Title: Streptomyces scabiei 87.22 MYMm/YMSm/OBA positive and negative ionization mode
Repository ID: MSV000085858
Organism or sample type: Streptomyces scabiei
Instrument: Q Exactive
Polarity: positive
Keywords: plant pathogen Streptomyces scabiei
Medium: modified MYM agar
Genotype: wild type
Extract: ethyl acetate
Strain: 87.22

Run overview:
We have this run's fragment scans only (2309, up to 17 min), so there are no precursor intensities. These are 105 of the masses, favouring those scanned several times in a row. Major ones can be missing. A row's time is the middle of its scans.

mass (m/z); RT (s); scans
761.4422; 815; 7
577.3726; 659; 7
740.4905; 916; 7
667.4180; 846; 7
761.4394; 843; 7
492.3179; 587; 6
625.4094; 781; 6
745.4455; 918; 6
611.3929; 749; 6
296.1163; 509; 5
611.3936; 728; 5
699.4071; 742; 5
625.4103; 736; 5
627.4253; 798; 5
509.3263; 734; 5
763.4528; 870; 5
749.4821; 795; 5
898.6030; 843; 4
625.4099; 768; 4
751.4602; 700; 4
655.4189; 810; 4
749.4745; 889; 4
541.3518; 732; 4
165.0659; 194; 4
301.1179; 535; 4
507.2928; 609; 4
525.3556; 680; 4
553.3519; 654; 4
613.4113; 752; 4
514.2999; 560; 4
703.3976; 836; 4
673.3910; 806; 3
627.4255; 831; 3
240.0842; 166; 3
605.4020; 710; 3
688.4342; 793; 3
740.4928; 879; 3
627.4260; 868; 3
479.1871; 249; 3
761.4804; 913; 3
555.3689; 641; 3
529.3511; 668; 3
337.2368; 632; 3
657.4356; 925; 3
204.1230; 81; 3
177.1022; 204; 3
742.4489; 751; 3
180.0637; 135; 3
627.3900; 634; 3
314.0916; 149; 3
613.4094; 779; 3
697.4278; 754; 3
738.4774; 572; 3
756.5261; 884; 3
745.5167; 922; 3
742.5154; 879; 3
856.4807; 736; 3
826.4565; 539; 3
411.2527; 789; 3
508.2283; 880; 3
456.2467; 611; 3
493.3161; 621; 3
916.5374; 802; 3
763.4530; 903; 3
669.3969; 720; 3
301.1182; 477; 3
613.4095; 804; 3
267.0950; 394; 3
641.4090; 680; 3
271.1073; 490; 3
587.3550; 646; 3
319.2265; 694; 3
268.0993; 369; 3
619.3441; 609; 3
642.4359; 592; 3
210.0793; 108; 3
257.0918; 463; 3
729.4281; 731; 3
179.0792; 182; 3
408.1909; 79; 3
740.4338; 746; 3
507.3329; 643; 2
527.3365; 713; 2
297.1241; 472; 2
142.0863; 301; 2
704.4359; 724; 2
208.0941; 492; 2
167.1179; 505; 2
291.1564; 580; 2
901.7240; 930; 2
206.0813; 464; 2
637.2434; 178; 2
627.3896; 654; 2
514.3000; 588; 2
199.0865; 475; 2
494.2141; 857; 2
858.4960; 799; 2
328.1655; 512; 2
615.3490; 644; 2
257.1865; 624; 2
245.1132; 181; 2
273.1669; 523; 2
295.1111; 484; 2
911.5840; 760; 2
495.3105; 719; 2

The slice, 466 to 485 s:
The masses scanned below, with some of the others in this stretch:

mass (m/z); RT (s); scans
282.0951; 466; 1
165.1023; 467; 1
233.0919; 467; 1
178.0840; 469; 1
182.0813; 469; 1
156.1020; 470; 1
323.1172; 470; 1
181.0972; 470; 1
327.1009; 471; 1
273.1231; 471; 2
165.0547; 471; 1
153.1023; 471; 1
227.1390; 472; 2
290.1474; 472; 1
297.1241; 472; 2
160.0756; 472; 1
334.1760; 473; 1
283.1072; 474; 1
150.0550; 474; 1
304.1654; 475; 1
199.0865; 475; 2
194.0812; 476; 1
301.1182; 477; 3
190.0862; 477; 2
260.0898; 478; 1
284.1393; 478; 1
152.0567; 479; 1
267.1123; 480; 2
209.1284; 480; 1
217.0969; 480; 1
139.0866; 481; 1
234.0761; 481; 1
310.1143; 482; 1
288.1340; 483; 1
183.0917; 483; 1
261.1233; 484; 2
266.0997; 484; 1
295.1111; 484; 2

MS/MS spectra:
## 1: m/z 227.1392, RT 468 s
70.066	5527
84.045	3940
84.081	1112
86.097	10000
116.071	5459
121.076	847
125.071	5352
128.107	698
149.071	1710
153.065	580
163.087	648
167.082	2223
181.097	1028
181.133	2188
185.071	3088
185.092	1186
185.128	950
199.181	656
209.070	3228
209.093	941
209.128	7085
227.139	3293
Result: Likely formula C11H18N2O3 ([M+H]+, ion C11H19N2O3+). Estimated probability 0.85.
Fragment ions:
m/z 227.139 precursor
m/z 209.128 C11H17N2O2+ (loss of H2O)
m/z 185.128 C9H17N2O2+ (loss of C2H2O)
m/z 185.092 C8H13N2O3+ (loss of C3H6)
m/z 181.133 C10H17N2O+ (loss of CH2O2)
m/z 181.097 C9H13N2O2+ (loss of C2H6O)
m/z 167.082 C8H11N2O2+ (loss of C3H8O)
m/z 163.087 C9H11N2O+
m/z 153.065 C7H9N2O2+ (loss of C4H10O)
m/z 149.071 C8H9N2O+
m/z 128.107 C7H14NO+ (loss of C4H5NO2)
m/z 125.071 C6H9N2O+
m/z 121.076 C7H9N2+
m/z 116.071 C5H10NO2+
m/z 86.097 C5H12N+
m/z 84.081 C5H10N+
m/z 84.045 C4H6NO+
m/z 70.066 C4H8N+

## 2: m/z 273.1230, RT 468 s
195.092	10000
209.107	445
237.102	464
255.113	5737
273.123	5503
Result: Likely formula C15H16N2O3 ([M+H]+, ion C15H17N2O3+). Estimated probability 0.95.
Fragment ions:
m/z 273.123 precursor
m/z 255.113 C15H15N2O2+ (loss of H2O)
m/z 237.102 C15H13N2O+ (loss of 2 H2O)
m/z 209.107 C14H13N2+ (loss of CH2O2 + H2O)
m/z 195.092 C13H11N2+ (loss of C2H6O3)
Structure candidates for C15H16N2O3 [M+H]+, most likely first:
OCC(O)C(O)Cc1nccc2c1[nH]c1ccccc12 (in silico) 0.19
4-(9H-Pyrido[3,4-b]indol-1-yl)-1,2,4-butanetriol, OCC(O)CC(O)c1nccc2c1[nH]c1ccccc12 0.04
not listed 0.77

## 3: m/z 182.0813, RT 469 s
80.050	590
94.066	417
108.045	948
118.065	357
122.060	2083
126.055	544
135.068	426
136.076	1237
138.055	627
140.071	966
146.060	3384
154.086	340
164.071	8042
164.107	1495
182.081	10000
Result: The ion is C9H12NO3+. Estimated probability 1.00.
Fragment ions:
m/z 182.081 precursor
m/z 164.071 C9H10NO2+ (loss of H2O)
m/z 154.086 C8H12NO2+ (loss of CO)
m/z 146.060 C9H8NO+ (loss of 2 H2O)
m/z 140.071 C7H10NO2+ (loss of C2H2O)
m/z 138.055 C7H8NO2+ (loss of C2H4O)
m/z 136.076 C8H10NO+ (loss of CH2O2)
m/z 126.055 C6H8NO2+ (loss of C3H4O)
m/z 122.060 C7H8NO+ (loss of C2H4O2)
m/z 118.065 C8H8N+ (loss of CH2O2 + H2O)
m/z 108.045 C6H6NO+ (loss of C3H6O2)
m/z 94.066 C6H8N+ (loss of C3H4O3)
m/z 80.050 C5H6N+

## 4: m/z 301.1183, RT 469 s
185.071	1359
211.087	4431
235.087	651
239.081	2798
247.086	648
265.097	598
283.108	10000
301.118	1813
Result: [M+H]+ of C16H16N2O4; best candidate, uncertain: 3,4,5-trihydroxy-1-(9H-pyrido[3,4-b]indol-1-yl)pentan-1-one, O=C(CC(O)C(O)CO)c1nccc2c1[nH]c1ccccc12. Estimated probability 0.64.
Fragment ions:
m/z 301.118 precursor
m/z 283.108 C16H15N2O3+ (loss of H2O)
m/z 265.097 C16H13N2O2+ (loss of 2 H2O)
m/z 247.086 C16H11N2O+ (loss of 3 H2O)
m/z 239.081 C14H11N2O2+ (loss of C2H6O2)
m/z 235.087 C15H11N2O+
m/z 211.087 C13H11N2O+ (loss of C3H6O3)
m/z 185.071 C11H9N2O+
Structure candidates for C16H16N2O4 [M+H]+, most likely first:
3,4,5-trihydroxy-1-(9H-pyrido[3,4-b]indol-1-yl)pentan-1-one, O=C(CC(O)C(O)CO)c1nccc2c1[nH]c1ccccc12 0.64
3,4,5-trihydroxy-2-(9H-pyrido[3,4-b]indol-1-yl)pentanal, O=CC(c1nccc2c1[nH]c1ccccc12)C(O)C(O)CO 0.03
not listed 0.33

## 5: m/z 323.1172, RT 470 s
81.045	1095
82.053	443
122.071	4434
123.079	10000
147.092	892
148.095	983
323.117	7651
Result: The ion is C14H19N4O3S+. Estimated probability 0.92. Class: Diazines.
Fragment ions:
m/z 323.117 precursor
m/z 147.092 C9H11N2+
m/z 123.079 C6H9N3+•
m/z 122.071 C6H8N3+
m/z 81.045 C4H5N2+
Structure candidates, most likely first:
Cc1ncc(C[n+]2csc(CCOC(=O)CO)c2C)c(N)n1 as [M]+ 0.25
CC(=O)OCCc1sc(=O)n(Cc2cnc(C)nc2N)c1C as [M+H]+ (in silico) 0.04
not listed 0.71

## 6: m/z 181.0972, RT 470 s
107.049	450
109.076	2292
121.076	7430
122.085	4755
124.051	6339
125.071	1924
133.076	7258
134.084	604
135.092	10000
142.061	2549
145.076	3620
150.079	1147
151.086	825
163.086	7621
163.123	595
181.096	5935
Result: The ion is C9H13N2O2+. Estimated probability 0.99.
Fragment ions:
m/z 181.096 precursor
m/z 163.086 C9H11N2O+ (loss of H2O)
m/z 151.086 C8H11N2O+ (loss of CH2O)
m/z 150.079 C8H10N2O+•
m/z 145.076 C9H9N2+ (loss of 2 H2O)
m/z 135.092 C8H11N2+ (loss of CH2O2)
m/z 133.076 C8H9N2+ (loss of CH4O2)
m/z 125.071 C6H9N2O+ (loss of C3H4O)
m/z 122.085 C7H10N2+•
m/z 121.076 C7H9N2+ (loss of C2H4O2)
m/z 109.076 C6H9N2+ (loss of C3H4O2)
m/z 107.049 C7H7O+ (loss of C2H6N2O)

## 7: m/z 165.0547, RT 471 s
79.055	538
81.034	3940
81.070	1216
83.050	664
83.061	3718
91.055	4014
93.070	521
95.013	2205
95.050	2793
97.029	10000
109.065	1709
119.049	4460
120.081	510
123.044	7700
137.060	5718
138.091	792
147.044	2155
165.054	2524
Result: The ion is C9H9O3+. Estimated probability 1.00.
Fragment ions:
m/z 165.054 precursor
m/z 147.044 C9H7O2+ (loss of H2O)
m/z 137.060 C8H9O2+ (loss of CO)
m/z 123.044 C7H7O2+ (loss of C2H2O)
m/z 119.049 C8H7O+ (loss of CH2O2)
m/z 109.065 C7H9O+ (loss of C2O2)
m/z 97.029 C5H5O2+ (loss of C4H4O)
m/z 95.050 C6H7O+ (loss of C3H2O2)
m/z 95.013 C5H3O2+ (loss of C4H6O)
m/z 93.070 C7H9+ (loss of C2O3)
m/z 91.055 C7H7+ (loss of C2H2O3)
m/z 83.050 C5H7O+ (loss of C4H2O2)
m/z 81.070 C6H9+ (loss of C3O3)
m/z 81.034 C5H5O+ (loss of C4H4O2)
m/z 79.055 C6H7+ (loss of C3H2O3)

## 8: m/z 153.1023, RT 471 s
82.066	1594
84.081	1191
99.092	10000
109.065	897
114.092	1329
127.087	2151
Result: The ion is C8H13N2O+. Estimated probability 0.96.
Fragment ions:
m/z 127.087 C6H11N2O+ (loss of C2H2)
m/z 114.092 C6H12NO+ (loss of C2HN)
m/z 109.065 C7H9O+ (loss of CH4N2)
m/z 99.092 C5H11N2+ (loss of C3H2O)
m/z 84.081 C5H10N+ (loss of C3H3NO)
m/z 82.066 C5H8N+ (loss of C3H5NO)

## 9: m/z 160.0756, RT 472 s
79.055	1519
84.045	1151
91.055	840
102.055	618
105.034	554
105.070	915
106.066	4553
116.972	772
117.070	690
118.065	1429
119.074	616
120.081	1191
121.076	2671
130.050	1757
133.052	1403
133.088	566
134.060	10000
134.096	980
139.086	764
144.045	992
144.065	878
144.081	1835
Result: The ion is C10H10NO+. Estimated probability 1.00.
Fragment ions:
m/z 144.045 C9H6NO+ (loss of CH4)
m/z 134.060 C8H8NO+ (loss of C2H2)
m/z 133.052 C8H7NO+•
m/z 118.065 C8H8N+ (loss of C2H2O)
m/z 117.070 C9H9+ (loss of HNCO)
m/z 106.066 C7H8N+ (loss of C3H2O)
m/z 105.070 C8H9+ (loss of C2HNO)
m/z 105.034 C7H5O+ (loss of C3H5N)
m/z 91.055 C7H7+ (loss of C3H3NO)
m/z 84.045 C4H6NO+ (loss of C6H4)
m/z 79.055 C6H7+ (loss of C4H3NO)

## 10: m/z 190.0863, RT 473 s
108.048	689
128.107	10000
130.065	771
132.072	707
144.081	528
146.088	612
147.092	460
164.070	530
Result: Best ion formula, uncertain: C11H12NO2+. Some main peaks are unassigned, so the spectrum may be mixed.

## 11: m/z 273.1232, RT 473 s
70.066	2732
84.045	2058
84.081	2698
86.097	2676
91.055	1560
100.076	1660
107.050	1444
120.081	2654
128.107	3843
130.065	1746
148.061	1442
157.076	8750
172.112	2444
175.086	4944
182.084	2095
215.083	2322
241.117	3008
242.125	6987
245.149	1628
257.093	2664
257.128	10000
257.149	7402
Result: Likely formula C15H16N2O3 ([M+H]+, ion C15H17N2O3+). A better scan would help confirm this. Estimated probability 0.91.
Fragment ions:
m/z 257.093 C14H13N2O3+ (loss of CH4)
m/z 215.083 C12H11N2O2+ (loss of C3H6O)
m/z 182.084 C12H10N2+•
m/z 175.086 C10H11N2O+ (loss of C5H6O2)
m/z 172.112 C12H14N+
m/z 157.076 C10H9N2+
m/z 130.065 C9H8N+
m/z 120.081 C8H10N+
m/z 107.050 C7H7O+
m/z 100.076 C5H10NO+
m/z 91.055 C7H7+
m/z 86.097 C5H12N+
m/z 84.081 C5H10N+
m/z 84.045 C4H6NO+
m/z 70.066 C4H8N+
Structure candidates for C15H16N2O3 [M+H]+, most likely first:
4-(9H-Pyrido[3,4-b]indol-1-yl)-1,2,4-butanetriol, OCC(O)CC(O)c1nccc2c1[nH]c1ccccc12 0.08
OCC(O)C(O)Cc1nccc2c1[nH]c1ccccc12 (in silico) 0.03
not listed 0.89

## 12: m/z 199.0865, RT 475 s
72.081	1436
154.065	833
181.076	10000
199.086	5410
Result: Likely formula C12H10N2O ([M+H]+, ion C12H11N2O+). Estimated probability 0.97.
Fragment ions:
m/z 199.086 precursor
m/z 181.076 C12H9N2+ (loss of H2O)
m/z 154.065 C11H8N+ (loss of CH3NO)
Structure candidates for C12H10N2O [M+H]+, most likely first:
OCc1nccc2c1[nH]c1ccccc12 0.18
9H-pyrido[3,4-b]indol-3-ylmethanol, OCc1cc2c(cn1)[nH]c1ccccc12 0.09
not listed 0.73

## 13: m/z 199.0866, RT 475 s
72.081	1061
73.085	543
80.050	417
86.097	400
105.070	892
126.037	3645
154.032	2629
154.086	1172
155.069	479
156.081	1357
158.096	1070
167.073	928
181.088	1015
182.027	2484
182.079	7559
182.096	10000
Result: The ion is C12H11N2O+. A better scan would help confirm this. Some main peaks are unassigned, so the spectrum may be mixed.

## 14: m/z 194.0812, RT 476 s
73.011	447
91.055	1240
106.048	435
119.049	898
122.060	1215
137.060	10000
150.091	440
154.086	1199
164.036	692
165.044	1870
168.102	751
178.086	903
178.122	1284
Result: The ion is C10H12NO3+. Estimated probability 0.99.
Fragment ions:
m/z 150.091 C9H12NO+ (loss of CO2)
m/z 137.060 C8H9O2+ (loss of C2H3NO)
m/z 122.060 C7H8NO+ (loss of C3H4O2)
m/z 119.049 C8H7O+ (loss of C2H5NO2)
m/z 91.055 C7H7+

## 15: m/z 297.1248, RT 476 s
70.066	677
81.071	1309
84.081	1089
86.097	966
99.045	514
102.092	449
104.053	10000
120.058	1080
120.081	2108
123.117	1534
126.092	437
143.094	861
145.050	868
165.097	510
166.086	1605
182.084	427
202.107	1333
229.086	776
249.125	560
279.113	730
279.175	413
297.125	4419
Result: Small ions: 123.117 C9H15+, 120.081 C8H10N+, 86.097 C5H12N+, 84.081 C5H10N+. Commonly read as 120.081 (phenylalanine immonium), though other structures fit.

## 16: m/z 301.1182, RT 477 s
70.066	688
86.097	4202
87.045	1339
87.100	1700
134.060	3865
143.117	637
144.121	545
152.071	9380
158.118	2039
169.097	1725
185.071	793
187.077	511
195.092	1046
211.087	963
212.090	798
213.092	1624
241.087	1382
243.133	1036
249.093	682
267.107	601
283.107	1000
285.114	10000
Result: Best ion formula, uncertain: C16H17N2O4+. Estimated probability 0.77.
Fragment ions:
m/z 283.107 C16H15N2O3+ (loss of H2O)
m/z 241.087 C15H13O3+ (loss of CH4N2O)
m/z 213.092 C14H13O2+ (loss of C2H4N2O2)
m/z 211.087 C13H11N2O+ (loss of C3H6O3)
m/z 195.092 C13H11N2+
m/z 185.071 C11H9N2O+
m/z 169.097 C8H13N2O2+
m/z 152.071 C8H10NO2+
m/z 134.060 C8H8NO+
m/z 87.045 C4H7O2+
m/z 70.066 C4H8N+

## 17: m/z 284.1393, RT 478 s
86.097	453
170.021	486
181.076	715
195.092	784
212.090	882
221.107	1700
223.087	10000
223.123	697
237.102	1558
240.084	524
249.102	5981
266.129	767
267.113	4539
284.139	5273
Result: The ion is C16H18N3O2+. Estimated probability 1.00.
Fragment ions:
m/z 284.139 precursor
m/z 267.113 C16H15N2O2+ (loss of NH3)
m/z 266.129 C16H16N3O+ (loss of H2O)
m/z 249.102 C16H13N2O+ (loss of H2O + NH3)
m/z 237.102 C15H13N2O+ (loss of CH5NO)
m/z 223.123 C15H15N2+ (loss of CH3NO2)
m/z 223.087 C14H11N2O+ (loss of C2H7NO)
m/z 221.107 C15H13N2+ (loss of CH5NO2)
m/z 195.092 C13H11N2+ (loss of C3H7NO2)
m/z 181.076 C12H9N2+
m/z 86.097 C5H12N+

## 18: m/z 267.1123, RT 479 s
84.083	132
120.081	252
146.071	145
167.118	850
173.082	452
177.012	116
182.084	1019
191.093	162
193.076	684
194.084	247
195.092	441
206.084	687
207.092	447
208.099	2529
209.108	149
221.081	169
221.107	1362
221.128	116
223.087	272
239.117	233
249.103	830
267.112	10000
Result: Best ion formula, uncertain: C16H15N2O2+. Estimated probability 0.86.
Fragment ions:
m/z 267.112 precursor
m/z 249.103 C16H13N2O+ (loss of H2O)
m/z 223.087 C14H11N2O+ (loss of C2H4O)
m/z 221.107 C15H13N2+ (loss of CH2O2)
m/z 209.108 C14H13N2+ (loss of C2H2O2)
m/z 208.099 C14H12N2+•
m/z 207.092 C14H11N2+ (loss of C2H4O2)
m/z 206.084 C14H10N2+•
m/z 195.092 C13H11N2+ (loss of C3H4O2)
m/z 193.076 C13H9N2+ (loss of C3H6O2)
m/z 182.084 C12H10N2+•
m/z 120.081 C8H10N+

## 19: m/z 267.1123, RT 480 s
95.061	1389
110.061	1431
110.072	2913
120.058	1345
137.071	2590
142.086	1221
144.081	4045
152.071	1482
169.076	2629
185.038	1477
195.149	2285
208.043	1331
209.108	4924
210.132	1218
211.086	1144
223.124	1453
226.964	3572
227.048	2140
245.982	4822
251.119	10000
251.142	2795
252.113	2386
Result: Best ion formula, uncertain: C16H15N2O2+. A better scan would help confirm this.

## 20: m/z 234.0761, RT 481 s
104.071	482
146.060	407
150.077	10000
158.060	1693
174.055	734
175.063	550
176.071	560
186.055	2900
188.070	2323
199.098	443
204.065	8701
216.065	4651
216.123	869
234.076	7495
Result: The ion is C12H12NO4+. Estimated probability 0.99.
Fragment ions:
m/z 234.076 precursor
m/z 216.065 C12H10NO3+ (loss of H2O)
m/z 204.065 C11H10NO3+ (loss of CH2O)
m/z 188.070 C11H10NO2+ (loss of CH2O2)
m/z 186.055 C11H8NO2+ (loss of CH4O2)
m/z 176.071 C10H10NO2+ (loss of C2H2O2)
m/z 174.055 C10H8NO2+ (loss of C2H4O2)
m/z 158.060 C10H8NO+ (loss of C2H4O3)
m/z 146.060 C9H8NO+ (loss of C3H4O3)

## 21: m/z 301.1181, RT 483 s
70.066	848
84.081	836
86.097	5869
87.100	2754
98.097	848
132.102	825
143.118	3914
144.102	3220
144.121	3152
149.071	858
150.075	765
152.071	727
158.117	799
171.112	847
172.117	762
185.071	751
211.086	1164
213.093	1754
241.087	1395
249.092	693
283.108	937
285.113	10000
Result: Best ion formula, uncertain: C16H17N2O4+. A better scan would help confirm this.

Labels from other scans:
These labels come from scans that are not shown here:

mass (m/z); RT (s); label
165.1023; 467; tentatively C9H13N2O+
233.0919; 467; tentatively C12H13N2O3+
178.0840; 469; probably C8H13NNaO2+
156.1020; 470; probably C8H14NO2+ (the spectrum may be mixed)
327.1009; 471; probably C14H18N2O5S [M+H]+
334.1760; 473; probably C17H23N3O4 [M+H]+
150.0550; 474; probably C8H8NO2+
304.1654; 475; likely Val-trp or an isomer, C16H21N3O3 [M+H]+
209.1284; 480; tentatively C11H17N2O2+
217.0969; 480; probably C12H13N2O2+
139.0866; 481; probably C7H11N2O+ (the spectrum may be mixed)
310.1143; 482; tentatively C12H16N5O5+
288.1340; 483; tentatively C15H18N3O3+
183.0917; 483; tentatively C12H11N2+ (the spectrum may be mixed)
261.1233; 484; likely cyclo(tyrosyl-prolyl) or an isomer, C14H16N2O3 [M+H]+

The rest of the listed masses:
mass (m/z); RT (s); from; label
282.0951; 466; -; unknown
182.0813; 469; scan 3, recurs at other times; C9H12NO3+ (perhaps background, or a peak's tail)
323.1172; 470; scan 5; C14H19N4O3S+
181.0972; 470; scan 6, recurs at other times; C9H13N2O2+ (perhaps background, or a peak's tail)
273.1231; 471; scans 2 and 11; probably C15H16N2O3 [M+H]+
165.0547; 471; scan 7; C9H9O3+
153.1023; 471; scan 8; C8H13N2O+
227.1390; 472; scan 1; probably C11H18N2O3 [M+H]+
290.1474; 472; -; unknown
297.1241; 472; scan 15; unknown
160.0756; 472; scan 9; C10H10NO+
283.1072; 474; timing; probably [M+H-H2O]+ of the molecule that gives 301.1182 (C16H16N2O4)
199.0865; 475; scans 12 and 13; probably C12H10N2O [M+H]+
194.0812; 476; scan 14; C10H12NO3+
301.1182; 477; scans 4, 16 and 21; tentatively 3,4,5-trihydroxy-1-(9H-pyrido[3,4-b]indol-1-yl)pentan-1-one, C16H16N2O4 [M+H]+
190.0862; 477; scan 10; tentatively C11H12NO2+ (the spectrum may be mixed)
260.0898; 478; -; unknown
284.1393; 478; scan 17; C16H18N3O2+
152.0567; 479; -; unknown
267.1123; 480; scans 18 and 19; tentatively C16H15N2O2+
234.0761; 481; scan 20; C12H12NO4+
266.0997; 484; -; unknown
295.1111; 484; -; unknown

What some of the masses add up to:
- At 477 s, 2 masses probably come from one molecule, tentatively 3,4,5-trihydroxy-1-(9H-pyrido[3,4-b]indol-1-yl)pentan-1-one (C16H16N2O4): 301.1182 [M+H]+ and 283.1072 [M+H-H2O]+.